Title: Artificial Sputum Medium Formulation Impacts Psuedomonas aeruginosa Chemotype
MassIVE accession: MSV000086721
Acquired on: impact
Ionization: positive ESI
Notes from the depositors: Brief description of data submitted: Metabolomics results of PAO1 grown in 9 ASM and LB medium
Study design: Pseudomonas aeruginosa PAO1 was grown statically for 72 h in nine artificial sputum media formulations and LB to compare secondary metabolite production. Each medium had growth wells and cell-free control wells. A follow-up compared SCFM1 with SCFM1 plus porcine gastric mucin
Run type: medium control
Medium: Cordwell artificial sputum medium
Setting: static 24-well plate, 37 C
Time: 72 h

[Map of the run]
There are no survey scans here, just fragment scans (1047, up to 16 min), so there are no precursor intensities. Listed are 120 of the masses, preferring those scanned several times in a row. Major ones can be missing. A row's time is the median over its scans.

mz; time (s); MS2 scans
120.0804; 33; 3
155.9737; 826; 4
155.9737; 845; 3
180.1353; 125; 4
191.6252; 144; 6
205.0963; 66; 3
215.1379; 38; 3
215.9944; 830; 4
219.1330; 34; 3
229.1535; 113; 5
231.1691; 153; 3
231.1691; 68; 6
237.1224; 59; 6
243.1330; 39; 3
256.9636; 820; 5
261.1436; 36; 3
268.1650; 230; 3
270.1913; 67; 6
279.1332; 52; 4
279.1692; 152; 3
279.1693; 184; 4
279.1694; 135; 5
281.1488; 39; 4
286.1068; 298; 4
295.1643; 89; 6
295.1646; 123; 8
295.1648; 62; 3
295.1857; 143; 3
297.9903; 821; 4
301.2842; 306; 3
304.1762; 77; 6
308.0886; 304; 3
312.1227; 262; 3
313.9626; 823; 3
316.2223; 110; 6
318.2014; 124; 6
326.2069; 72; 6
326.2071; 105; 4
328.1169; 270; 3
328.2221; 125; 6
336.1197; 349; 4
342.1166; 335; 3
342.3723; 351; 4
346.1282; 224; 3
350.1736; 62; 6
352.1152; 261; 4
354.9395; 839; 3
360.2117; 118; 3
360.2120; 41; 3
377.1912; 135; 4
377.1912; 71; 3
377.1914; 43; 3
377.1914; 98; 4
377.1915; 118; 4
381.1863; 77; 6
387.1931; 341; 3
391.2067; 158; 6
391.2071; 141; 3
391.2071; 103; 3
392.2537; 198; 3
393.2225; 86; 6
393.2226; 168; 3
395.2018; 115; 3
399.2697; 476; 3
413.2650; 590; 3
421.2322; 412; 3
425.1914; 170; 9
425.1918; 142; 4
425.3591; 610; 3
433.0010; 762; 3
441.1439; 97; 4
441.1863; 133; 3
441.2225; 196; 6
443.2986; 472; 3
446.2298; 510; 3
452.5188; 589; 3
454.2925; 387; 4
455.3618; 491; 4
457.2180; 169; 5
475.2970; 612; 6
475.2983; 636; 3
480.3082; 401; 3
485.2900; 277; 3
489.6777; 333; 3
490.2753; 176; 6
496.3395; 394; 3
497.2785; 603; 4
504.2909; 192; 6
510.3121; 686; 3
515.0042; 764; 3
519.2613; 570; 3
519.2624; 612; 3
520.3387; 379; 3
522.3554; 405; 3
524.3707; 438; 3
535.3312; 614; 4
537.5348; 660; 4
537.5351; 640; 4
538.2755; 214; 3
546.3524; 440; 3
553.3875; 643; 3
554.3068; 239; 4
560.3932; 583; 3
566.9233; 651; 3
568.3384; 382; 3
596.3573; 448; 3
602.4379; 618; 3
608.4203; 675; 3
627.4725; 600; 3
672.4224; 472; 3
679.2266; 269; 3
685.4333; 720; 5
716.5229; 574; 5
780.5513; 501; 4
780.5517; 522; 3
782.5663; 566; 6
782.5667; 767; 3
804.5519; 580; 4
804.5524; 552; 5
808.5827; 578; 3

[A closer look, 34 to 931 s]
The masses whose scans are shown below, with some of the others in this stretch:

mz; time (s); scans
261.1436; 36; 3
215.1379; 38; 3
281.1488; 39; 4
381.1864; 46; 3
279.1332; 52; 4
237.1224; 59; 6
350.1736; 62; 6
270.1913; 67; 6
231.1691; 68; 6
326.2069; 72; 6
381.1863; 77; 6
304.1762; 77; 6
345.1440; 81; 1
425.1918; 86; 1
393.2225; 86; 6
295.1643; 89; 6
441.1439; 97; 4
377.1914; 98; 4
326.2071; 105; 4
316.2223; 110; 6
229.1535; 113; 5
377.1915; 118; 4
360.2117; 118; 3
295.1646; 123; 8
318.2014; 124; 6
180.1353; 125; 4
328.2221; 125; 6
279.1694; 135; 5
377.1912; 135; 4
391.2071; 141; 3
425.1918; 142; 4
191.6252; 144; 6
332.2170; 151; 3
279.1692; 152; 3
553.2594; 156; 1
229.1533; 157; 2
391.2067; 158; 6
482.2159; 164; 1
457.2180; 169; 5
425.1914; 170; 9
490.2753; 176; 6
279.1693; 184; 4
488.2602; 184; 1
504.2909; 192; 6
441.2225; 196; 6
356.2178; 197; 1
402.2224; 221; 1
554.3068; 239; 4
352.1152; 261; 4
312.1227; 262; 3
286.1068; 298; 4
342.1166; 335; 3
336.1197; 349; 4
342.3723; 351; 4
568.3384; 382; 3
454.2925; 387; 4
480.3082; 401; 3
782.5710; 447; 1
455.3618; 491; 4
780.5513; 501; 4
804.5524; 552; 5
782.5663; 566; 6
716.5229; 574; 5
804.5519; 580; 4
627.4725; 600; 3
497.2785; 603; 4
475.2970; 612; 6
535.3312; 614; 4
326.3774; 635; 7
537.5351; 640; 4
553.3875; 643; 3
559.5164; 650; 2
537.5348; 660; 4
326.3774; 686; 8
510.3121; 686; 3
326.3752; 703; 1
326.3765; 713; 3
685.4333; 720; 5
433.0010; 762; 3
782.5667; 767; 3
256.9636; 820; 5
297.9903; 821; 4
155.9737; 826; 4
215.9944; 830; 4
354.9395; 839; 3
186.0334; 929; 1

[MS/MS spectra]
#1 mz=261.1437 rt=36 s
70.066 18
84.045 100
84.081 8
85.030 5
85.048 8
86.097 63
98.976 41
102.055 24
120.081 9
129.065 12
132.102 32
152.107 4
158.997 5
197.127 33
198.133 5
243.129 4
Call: Likely formula C11H20N2O5 ([M+H]+, ion C11H21N2O5+). Likely class: Carboxylic acids and derivatives.
Possible structures for C11H20N2O5 [M+H]+ (probability): 0.50 Glu-Leu, CC(C)CC(NC(=O)C(N)CCC(=O)O)C(=O)O; 0.04 glutamylisoleucine, CCC(C)C(NC(=O)C(N)CCC(=O)O)C(=O)O; 0.46 not listed
Peak formulas, by exact mass: 197.127 = C10H17N2O2+ (loss of CH2O2 + H2O); 152.107 = C9H14NO+ (loss of C2H7NO4); 132.102 = C6H14NO2+ (loss of C5H7NO3); 129.065 = C5H9N2O2+ (loss of C6H12O3); 120.081 = C8H10N+; 102.055 = C4H8NO2+ (loss of C7H13NO3); 86.097 = C5H12N+ (loss of C6H9NO5); 84.081 = C5H10N+ (loss of C6H11NO5); 84.045 = C4H6NO+ (loss of C7H15NO4)

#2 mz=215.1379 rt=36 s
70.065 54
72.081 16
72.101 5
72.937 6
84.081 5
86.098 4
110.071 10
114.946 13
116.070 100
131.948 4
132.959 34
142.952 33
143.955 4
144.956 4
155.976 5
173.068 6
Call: Likely formula C10H18N2O3 ([M+H]+, ion C10H19N2O3+). Likely class: Carboxylic acids and derivatives.
Possible structures for C10H18N2O3 [M+H]+ (probability): 0.07 Valylproline, CC(C)C(N)C(=O)N1CCCC1C(=O)O; 0.04 1-[2-(propan-2-ylamino)acetyl]pyrrolidine-2-carboxylic acid, CC(C)NCC(=O)N1CCCC1C(=O)O; 0.89 not listed
Peak formulas, by exact mass: 116.070 = C5H10NO2+ (loss of C5H9NO); 84.081 = C5H10N+ (loss of C5H9NO3); 72.081 = C4H10N+ (loss of C6H9NO3); 70.065 = C4H8N+ (loss of C6H11NO3)

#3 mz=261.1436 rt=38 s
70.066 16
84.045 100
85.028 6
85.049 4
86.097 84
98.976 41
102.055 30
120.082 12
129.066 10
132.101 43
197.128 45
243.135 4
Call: Likely formula C11H20N2O5 ([M+H]+, ion C11H21N2O5+). Likely class: Carboxylic acids and derivatives.
Possible structures for C11H20N2O5 [M+H]+ (probability): 0.50 Glu-Leu, CC(C)CC(NC(=O)C(N)CCC(=O)O)C(=O)O; 0.04 glutamylisoleucine, CCC(C)C(NC(=O)C(N)CCC(=O)O)C(=O)O; 0.46 not listed
Peak formulas, by exact mass: 243.135 = C11H19N2O4+ (loss of H2O); 197.128 = C10H17N2O2+ (loss of CH2O2 + H2O); 132.101 = C6H14NO2+ (loss of C5H7NO3); 129.066 = C5H9N2O2+ (loss of C6H12O3); 120.082 = C8H10N+; 102.055 = C4H8NO2+ (loss of C7H13NO3); 86.097 = C5H12N+ (loss of C6H9NO5); 85.028 = C4H5O2+ (loss of C7H16N2O3); 84.045 = C4H6NO+ (loss of C7H15NO4); 70.066 = C4H8N+ (loss of C7H13NO5)

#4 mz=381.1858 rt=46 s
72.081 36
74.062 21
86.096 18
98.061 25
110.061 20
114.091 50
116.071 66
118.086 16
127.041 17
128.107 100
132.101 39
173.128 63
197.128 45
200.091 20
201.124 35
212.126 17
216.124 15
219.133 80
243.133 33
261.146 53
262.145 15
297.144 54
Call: Likely formula C15H28N2O9 ([M+H]+, ion C15H29N2O9+).
Peak formulas, by exact mass: 297.144 = C14H21N2O5+; 261.146 = C11H21N2O5+ (loss of C4H8O4); 243.133 = C11H19N2O4+ (loss of C4H10O5); 219.133 = C9H19N2O4+ (loss of C6H10O5); 216.124 = C10H18NO4+ (loss of C5H11NO5); 212.126 = C11H18NO3+ (loss of C4H11NO6); 200.091 = C9H14NO4+ (loss of C6H15NO5); 197.128 = C10H17N2O2+ (loss of C5H12O7); 173.128 = C8H17N2O2+; 132.101 = C6H14NO2+; 128.107 = C7H14NO+; 127.041 = C9H5N+•; 118.086 = C5H12NO2+; 116.071 = C5H10NO2+; 114.091 = C6H12NO+; 110.061 = C6H8NO+; 98.061 = C5H8NO+; 86.096 = C5H12N+; 72.081 = C4H10N+

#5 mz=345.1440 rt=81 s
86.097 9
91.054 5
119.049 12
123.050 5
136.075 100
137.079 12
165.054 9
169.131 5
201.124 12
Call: Tentatively Tyr-Tyr, NC(Cc1ccc(O)cc1)C(=O)NC(Cc1ccc(O)cc1)C(=O)O or a related isomer (C18H20N2O5, [M+H]+). Likely class: Carboxylic acids and derivatives.
Peak formulas, by exact mass: 165.054 = C9H9O3+ (loss of C9H12N2O2); 136.075 = C8H10NO+; 119.049 = C8H7O+; 91.054 = C7H7+; 86.097 = C5H12N+

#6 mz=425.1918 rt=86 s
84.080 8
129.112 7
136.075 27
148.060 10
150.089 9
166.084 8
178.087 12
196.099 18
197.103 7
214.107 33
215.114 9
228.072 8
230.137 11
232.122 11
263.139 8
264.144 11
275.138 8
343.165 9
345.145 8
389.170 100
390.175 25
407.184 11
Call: Likely formula C20H28N2O8 ([M+H]+, ion C20H29N2O8+). A better scan would help confirm this.
Possible structures for C20H28N2O8 [M+H]+ (probability): 0.14 O=C(O)C(Cc1ccccc1)NC(=O)C1CCCN1CC(=O)C(O)C(O)C(O)CO (in silico); 0.05 O=C(O)C(Cc1ccccc1)NC(=O)C1CCCN1CC1(O)OC(CO)C(O)C1O (in silico); 0.81 not listed
Peak formulas, by exact mass: 389.170 = C20H25N2O6+ (loss of 2 H2O); 345.145 = C18H21N2O5+; 343.165 = C19H23N2O4+; 275.138 = C15H19N2O3+ (loss of C5H10O5); 264.144 = C11H22NO6+ (loss of C9H7NO2); 263.139 = C14H19N2O3+ (loss of C6H10O5); 232.122 = C18H16+•; 230.137 = C11H20NO4+ (loss of C9H9NO4); 228.072 = C6H14NO8+ (loss of C14H15N); 214.107 = C10H16NO4+; 196.099 = C13H12N2+•; 178.087 = C10H12NO2+; 148.060 = C5H10NO4+; 136.075 = C8H10NO+; 84.080 = C5H10N+

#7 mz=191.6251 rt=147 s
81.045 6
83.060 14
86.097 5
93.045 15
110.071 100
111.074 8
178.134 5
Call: No confident match or formula.

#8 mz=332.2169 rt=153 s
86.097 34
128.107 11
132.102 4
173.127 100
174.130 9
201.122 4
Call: Likely formula C15H29N3O5 ([M+H]+, ion C15H30N3O5+). Likely class: Carboxylic acids and derivatives.
Possible structures for C15H29N3O5 [M+H]+ (probability): 0.16 Ser-Ile-Ile, CCC(C)C(NC(=O)C(NC(=O)C(N)CO)C(C)CC)C(=O)O; 0.10 Ser-Ile-Leu, CCC(C)C(NC(=O)C(N)CO)C(=O)NC(CC(C)C)C(=O)O; 0.04 Ser-Leu-Leu, CC(C)CC(NC(=O)C(CC(C)C)NC(=O)C(N)CO)C(=O)O; 0.04 Ser-Leu-Ile, CCC(C)C(NC(=O)C(CC(C)C)NC(=O)C(N)CO)C(=O)O; 0.66 not listed
Peak formulas, by exact mass: 201.122 = C9H17N2O3+ (loss of C6H13NO2); 173.127 = C8H17N2O2+ (loss of C7H13NO3); 132.102 = C6H14NO2+; 128.107 = C7H14NO+; 86.097 = C5H12N+

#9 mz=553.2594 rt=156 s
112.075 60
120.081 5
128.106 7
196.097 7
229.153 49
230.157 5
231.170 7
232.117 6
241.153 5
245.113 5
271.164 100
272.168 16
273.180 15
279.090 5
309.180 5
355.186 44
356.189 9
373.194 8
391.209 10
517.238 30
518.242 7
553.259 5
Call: Neutral losses: 2 H2O to 517.238, C12H20O10 to 229.153.

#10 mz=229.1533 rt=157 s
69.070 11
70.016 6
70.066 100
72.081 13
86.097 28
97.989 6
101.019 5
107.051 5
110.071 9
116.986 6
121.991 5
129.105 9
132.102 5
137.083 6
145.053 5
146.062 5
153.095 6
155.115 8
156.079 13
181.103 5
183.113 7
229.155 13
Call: Likely formula C11H20N2O3 ([M+H]+, ion C11H21N2O3+). Likely class: Carboxylic acids and derivatives.
Peak formulas, by exact mass: 229.155 = C11H21N2O3+ precursor; 183.113 = C9H15N2O2+ (loss of C2H6O); 132.102 = C6H14NO2+ (loss of C5H7NO); 86.097 = C5H12N+ (loss of C6H9NO3); 72.081 = C4H10N+ (loss of C7H11NO3); 70.066 = C4H8N+ (loss of C7H13NO3); 69.070 = C5H9+ (loss of C6H12N2O3)

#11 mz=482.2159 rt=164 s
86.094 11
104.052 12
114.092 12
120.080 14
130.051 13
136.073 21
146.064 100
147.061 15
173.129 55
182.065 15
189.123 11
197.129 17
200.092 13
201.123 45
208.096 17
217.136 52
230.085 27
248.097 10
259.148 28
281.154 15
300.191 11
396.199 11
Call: Low-mass fragments fit 120.080 C8H10N+, 114.092 C6H12NO+.

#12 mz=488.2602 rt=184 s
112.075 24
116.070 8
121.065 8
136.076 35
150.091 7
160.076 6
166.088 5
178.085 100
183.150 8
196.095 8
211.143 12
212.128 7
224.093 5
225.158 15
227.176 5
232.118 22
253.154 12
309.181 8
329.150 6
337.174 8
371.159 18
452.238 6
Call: Low-mass fragments fit 121.065 C8H9O+, 116.070 C5H10NO2+.

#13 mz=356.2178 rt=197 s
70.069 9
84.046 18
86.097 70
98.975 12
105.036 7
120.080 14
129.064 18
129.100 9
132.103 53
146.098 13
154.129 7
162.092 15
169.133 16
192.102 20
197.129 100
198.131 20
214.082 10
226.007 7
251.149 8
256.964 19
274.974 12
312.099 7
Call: Likely formula C17H29N3O5 ([M+H]+, ion C17H30N3O5+). A better scan would help confirm this.
Possible structures for C17H29N3O5 [M+H]+ (probability): 0.05 CCC(C)C(NC(=O)C(NC(=O)C1CCC(=O)N1)C(C)CC)C(=O)O (in silico); 0.04 CCC(C)C(NC(=O)C1CCC(=O)N1)C(=O)NC(CC(C)C)C(=O)O (in silico); 0.03 CCC(C)C(NC(=O)C(CC(C)C)NC(=O)C1CCC(=O)N1)C(=O)O (in silico); 0.88 not listed
Peak formulas, by exact mass: 214.082 = C8H12N3O4+ (loss of C9H18O); 197.129 = C10H17N2O2+ (loss of C7H13NO3); 192.102 = C11H14NO2+ (loss of C6H16N2O3); 169.133 = C9H17N2O+ (loss of C8H13NO4); 120.080 = C8H10N+; 86.097 = C5H12N+

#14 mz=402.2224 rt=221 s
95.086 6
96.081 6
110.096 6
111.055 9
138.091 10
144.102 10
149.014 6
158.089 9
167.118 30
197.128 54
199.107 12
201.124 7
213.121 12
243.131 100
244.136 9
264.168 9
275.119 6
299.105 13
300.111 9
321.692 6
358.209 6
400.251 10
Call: Low-mass fragments fit 167.118 C9H15N2O+, 144.102 C7H14NO2+, 111.055 C5H7N2O+, 110.096 C7H12N+, 96.081 C6H10N+, 95.086 C7H11+.

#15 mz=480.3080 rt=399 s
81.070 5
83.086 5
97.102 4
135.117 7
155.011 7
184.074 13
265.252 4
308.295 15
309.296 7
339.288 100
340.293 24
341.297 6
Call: Ion formula C23H47NO7P+; adduct and structure open. Likely class: Glycerophospholipids. A better scan would help confirm this.
Peak formulas, by exact mass: 339.288 = C21H39O3+ (loss of C2H8NO4P); 308.295 = C20H38NO+ (loss of C3H9O6P); 265.252 = C18H33O+; 184.074 = C5H15NO4P+; 155.011 = C3H8O5P+; 135.117 = C10H15+; 97.102 = C7H13+; 83.086 = C6H11+; 81.070 = C6H9+

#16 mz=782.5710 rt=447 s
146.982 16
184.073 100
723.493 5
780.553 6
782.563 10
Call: Ion formula probably C44H81NO8P+. Likely class: Glycerophospholipids.
Peak formulas, by exact mass: 782.563 = C44H81NO8P+ precursor; 723.493 = C41H72O8P+ (loss of C3H9N); 184.073 = C5H15NO4P+

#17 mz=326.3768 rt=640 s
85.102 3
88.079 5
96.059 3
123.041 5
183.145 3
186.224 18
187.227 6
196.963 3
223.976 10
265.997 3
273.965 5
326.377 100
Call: Ion formula probably C22H48N+.

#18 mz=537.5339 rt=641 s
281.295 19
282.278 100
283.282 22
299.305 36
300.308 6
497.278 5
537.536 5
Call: Tentatively N-[2-(hexadecanoylamino)ethyl]hexadecanamide, CCCCCCCCCCCCCCCC(=O)NCCNC(=O)CCCCCCCCCCCCCCC or a related isomer (C34H68N2O2, [M+H]+). Likely class: Fatty Acyls. A better scan would help confirm this.
Peak formulas, by exact mass: 537.536 = C34H69N2O2+ precursor; 299.305 = C18H39N2O+; 282.278 = C18H36NO+; 281.295 = C18H37N2+

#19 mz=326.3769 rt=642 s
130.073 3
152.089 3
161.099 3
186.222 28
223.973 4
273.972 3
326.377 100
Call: Tentatively Didecyl-dimethylammonium, CCCCCCCCCC[N+](C)(C)CCCCCCCCCC or a related isomer (C22H48N, [M]+). Likely class: Organonitrogen compounds.
Peak formulas, by exact mass: 326.377 = C22H48N+ precursor; 186.222 = C12H28N+ (loss of C10H20)

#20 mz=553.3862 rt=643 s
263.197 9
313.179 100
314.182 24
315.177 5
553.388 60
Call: Likely formula C30H58O5S ([M+Na]+, ion C30H58NaO5S+).
Possible structures for C30H58O5S [M+Na]+ (probability): 0.37 Didodecyl 3,3'-sulphinylbispropionate, CCCCCCCCCCCCOC(=O)CC[S+]([O-])CCC(=O)OCCCCCCCCCCCC; 0.63 not listed
Peak formulas, by exact mass: 553.388 = C30H58NaO5S+ precursor; 313.179 = C15H30NaO3S+; 263.197 = C15H28NaO2+

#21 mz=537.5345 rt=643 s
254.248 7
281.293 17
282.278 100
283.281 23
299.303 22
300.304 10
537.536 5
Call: Tentatively N-[2-(hexadecanoylamino)ethyl]hexadecanamide, CCCCCCCCCCCCCCCC(=O)NCCNC(=O)CCCCCCCCCCCCCCC or a related isomer (C34H68N2O2, [M+H]+). Likely class: Fatty Acyls.
Peak formulas, by exact mass: 537.536 = C34H69N2O2+ precursor; 299.303 = C18H39N2O+; 282.278 = C18H36NO+; 281.293 = C18H37N2+; 254.248 = C16H32NO+

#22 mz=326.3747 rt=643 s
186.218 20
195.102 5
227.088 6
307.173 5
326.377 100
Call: Ion formula C22H48N+; adduct and structure open. A better scan would help confirm this.

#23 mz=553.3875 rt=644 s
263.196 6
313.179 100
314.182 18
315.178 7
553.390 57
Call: Likely formula C30H58O5S ([M+Na]+, ion C30H58NaO5S+).
Possible structures for C30H58O5S [M+Na]+ (probability): 0.37 Didodecyl 3,3'-sulphinylbispropionate, CCCCCCCCCCCCOC(=O)CC[S+]([O-])CCC(=O)OCCCCCCCCCCCC; 0.63 not listed
Peak formulas, by exact mass: 553.390 = C30H58NaO5S+ precursor; 313.179 = C15H30NaO3S+; 263.196 = C15H28NaO2+

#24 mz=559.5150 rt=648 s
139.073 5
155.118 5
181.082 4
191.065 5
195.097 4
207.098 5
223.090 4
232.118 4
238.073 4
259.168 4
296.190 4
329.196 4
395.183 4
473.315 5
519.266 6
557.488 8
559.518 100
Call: Ion formula C34H68N2NaO2+; adduct and structure open. This ion alone may not settle the call.

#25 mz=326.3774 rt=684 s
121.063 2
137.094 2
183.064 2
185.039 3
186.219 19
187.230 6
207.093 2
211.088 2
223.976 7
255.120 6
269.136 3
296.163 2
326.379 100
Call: Ion formula C22H48N+; adduct and structure open. A better scan would help confirm this.

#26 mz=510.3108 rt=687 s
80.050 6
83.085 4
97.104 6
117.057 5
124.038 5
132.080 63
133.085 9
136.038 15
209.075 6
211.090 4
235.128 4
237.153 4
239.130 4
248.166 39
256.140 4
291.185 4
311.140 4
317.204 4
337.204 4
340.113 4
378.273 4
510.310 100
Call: [M+H]+ of C33H39N3O2; best candidate, uncertain: Cyasorb, CCCCCCCCOc1ccc(-c2nc(-c3ccc(C)cc3C)nc(-c3ccc(C)cc3C)n2)c(O)c1. Likely class: Phenol ethers.
Possible structures for C33H39N3O2 [M+H]+ (probability): 0.69 Cyasorb, CCCCCCCCOc1ccc(-c2nc(-c3ccc(C)cc3C)nc(-c3ccc(C)cc3C)n2)c(O)c1; 0.05 CCCCCCCCOc1ccc(-c2nc(-c3cccc(C)c3C)nc(-c3cccc(C)c3C)n2)c(O)c1; 0.04 CCCCCCCCOc1ccc(-c2nc(-c3c(C)cccc3C)nc(-c3c(C)cccc3C)n2)c(O)c1; 0.04 CCCCCCCCOc1ccc(-c2nc(-c3cc(C)cc(C)c3)nc(-c3cc(C)cc(C)c3)n2)c(O)c1; 0.18 not listed
Peak formulas, by exact mass: 510.310 = C33H40N3O2+ precursor; 291.185 = C20H23N2+; 136.038 = C7H6NO2+; 132.080 = C9H10N+; 124.038 = C6H6NO2+; 83.085 = C6H11+; 80.050 = C5H6N+

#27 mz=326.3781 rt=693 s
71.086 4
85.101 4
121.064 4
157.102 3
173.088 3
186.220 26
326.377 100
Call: Tentatively Didecyl-dimethylammonium, CCCCCCCCCC[N+](C)(C)CCCCCCCCCC or a related isomer (C22H48N, [M]+). Likely class: Organonitrogen compounds.
Peak formulas, by exact mass: 326.377 = C22H48N+ precursor; 186.220 = C12H28N+ (loss of C10H20); 85.101 = C6H13+; 71.086 = C5H11+

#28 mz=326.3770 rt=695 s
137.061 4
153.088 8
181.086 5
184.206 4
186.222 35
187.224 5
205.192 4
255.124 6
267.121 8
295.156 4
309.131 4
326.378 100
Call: Tentatively Didecyl-dimethylammonium, CCCCCCCCCC[N+](C)(C)CCCCCCCCCC or a related isomer (C22H48N, [M]+).

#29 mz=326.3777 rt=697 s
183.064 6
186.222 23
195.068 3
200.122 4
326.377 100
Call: Tentatively Didecyl-dimethylammonium, CCCCCCCCCC[N+](C)(C)CCCCCCCCCC or a related isomer (C22H48N, [M]+). Likely class: Organonitrogen compounds.
Peak formulas, by exact mass: 326.377 = C22H48N+ precursor; 186.222 = C12H28N+ (loss of C10H20)

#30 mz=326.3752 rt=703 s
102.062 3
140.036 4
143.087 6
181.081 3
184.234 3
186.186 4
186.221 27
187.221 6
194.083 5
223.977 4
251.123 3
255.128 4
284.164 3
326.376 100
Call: Ion formula C22H48N+; adduct and structure open. A better scan would help confirm this.

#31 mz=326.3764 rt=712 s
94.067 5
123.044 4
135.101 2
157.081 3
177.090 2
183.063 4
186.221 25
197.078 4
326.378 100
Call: Tentatively Didecyl-dimethylammonium, CCCCCCCCCC[N+](C)(C)CCCCCCCCCC or a related isomer (C22H48N, [M]+). Likely class: Organonitrogen compounds.
Peak formulas, by exact mass: 326.378 = C22H48N+ precursor; 186.221 = C12H28N+ (loss of C10H20)

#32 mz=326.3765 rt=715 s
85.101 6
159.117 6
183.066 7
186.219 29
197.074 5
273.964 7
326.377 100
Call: Ion formula probably C22H48N+.

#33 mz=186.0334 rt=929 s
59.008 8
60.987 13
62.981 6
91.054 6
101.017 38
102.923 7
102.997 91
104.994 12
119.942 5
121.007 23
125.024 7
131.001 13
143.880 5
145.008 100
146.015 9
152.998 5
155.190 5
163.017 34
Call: Low-mass fragments fit 125.024 C6H5O3+, 91.054 C7H7+.

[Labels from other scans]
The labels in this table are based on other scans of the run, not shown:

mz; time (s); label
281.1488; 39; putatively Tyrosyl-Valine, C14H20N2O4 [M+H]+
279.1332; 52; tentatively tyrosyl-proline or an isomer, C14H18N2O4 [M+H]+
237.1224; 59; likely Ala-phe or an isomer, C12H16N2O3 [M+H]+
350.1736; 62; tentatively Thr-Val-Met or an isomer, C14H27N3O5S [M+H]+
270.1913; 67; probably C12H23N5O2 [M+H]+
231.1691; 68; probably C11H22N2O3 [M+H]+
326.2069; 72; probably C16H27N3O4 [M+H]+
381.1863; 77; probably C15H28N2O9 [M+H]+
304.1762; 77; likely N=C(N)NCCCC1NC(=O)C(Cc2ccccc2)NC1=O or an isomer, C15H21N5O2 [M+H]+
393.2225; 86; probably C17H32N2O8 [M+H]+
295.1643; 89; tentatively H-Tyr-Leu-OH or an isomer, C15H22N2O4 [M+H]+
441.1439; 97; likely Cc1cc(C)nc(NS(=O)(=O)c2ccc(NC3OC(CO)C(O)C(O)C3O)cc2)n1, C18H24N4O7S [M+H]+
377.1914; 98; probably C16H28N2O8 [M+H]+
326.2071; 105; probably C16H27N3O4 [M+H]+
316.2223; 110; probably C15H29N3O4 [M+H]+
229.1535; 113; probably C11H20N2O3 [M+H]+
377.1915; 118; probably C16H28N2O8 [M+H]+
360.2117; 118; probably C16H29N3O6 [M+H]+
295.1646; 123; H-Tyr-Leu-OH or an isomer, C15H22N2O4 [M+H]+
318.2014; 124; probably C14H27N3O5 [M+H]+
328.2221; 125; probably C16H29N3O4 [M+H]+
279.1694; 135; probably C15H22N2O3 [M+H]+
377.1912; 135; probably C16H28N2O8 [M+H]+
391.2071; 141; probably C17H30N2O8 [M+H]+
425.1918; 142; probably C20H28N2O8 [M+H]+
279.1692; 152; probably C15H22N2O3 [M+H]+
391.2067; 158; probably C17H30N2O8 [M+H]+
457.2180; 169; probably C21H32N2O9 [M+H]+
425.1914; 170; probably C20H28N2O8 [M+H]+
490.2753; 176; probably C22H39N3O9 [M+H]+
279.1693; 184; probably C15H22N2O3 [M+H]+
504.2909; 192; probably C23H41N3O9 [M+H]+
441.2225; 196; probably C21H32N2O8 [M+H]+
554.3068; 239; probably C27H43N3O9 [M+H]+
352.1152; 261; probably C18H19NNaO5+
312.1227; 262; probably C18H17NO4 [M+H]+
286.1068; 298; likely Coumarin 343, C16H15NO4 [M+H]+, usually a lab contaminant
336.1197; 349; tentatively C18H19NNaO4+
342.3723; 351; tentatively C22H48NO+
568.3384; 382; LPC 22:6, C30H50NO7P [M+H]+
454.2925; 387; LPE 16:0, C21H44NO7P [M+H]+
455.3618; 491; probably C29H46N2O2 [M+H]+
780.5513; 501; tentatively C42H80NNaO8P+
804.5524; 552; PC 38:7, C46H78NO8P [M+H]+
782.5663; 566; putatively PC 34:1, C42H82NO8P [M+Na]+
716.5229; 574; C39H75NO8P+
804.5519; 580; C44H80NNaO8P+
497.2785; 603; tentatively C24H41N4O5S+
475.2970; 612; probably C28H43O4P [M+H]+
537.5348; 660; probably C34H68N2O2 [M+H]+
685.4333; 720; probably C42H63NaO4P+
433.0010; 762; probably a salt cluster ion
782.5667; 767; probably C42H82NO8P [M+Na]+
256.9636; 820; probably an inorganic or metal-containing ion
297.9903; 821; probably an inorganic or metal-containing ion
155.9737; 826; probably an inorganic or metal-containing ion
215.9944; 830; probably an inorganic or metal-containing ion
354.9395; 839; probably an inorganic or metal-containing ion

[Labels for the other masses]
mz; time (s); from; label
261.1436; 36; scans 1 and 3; probably C11H20N2O5 [M+H]+
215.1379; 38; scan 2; probably C10H18N2O3 [M+H]+
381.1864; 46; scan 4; probably C15H28N2O9 [M+H]+
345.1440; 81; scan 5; tentatively Tyr-Tyr or an isomer, C18H20N2O5 [M+H]+
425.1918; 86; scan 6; probably C20H28N2O8 [M+H]+
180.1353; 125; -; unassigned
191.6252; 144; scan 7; unassigned
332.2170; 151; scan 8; probably C15H29N3O5 [M+H]+
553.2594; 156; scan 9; unassigned
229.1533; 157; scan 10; probably C11H20N2O3 [M+H]+
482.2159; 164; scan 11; unassigned
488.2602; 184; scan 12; unassigned
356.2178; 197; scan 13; probably C17H29N3O5 [M+H]+
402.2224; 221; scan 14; unassigned
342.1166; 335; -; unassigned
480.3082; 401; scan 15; probably C23H47NO7P+
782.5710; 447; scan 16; tentatively C44H81NO8P+
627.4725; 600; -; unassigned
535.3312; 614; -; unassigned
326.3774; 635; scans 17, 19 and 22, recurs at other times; tentatively Didecyl-dimethylammonium or an isomer, C22H48N [M]+, usually a lab contaminant (perhaps background, or a peak's tail)
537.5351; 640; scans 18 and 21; tentatively N-[2-(hexadecanoylamino)ethyl]hexadecanamide or an isomer, C34H68N2O2 [M+H]+, usually a lab contaminant
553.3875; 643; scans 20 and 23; probably C30H58O5S [M+Na]+
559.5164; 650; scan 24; probably C34H68N2NaO2+
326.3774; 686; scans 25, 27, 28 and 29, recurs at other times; tentatively Didecyl-dimethylammonium or an isomer, C22H48N [M]+, usually a lab contaminant (perhaps background, or a peak's tail)
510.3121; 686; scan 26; tentatively Cyasorb, C33H39N3O2 [M+H]+, usually a lab contaminant
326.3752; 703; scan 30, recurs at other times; probably C22H48N+ (perhaps background, or a peak's tail)
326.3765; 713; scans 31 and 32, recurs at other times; tentatively Didecyl-dimethylammonium or an isomer, C22H48N [M]+, usually a lab contaminant (perhaps background, or a peak's tail)
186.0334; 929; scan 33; unassigned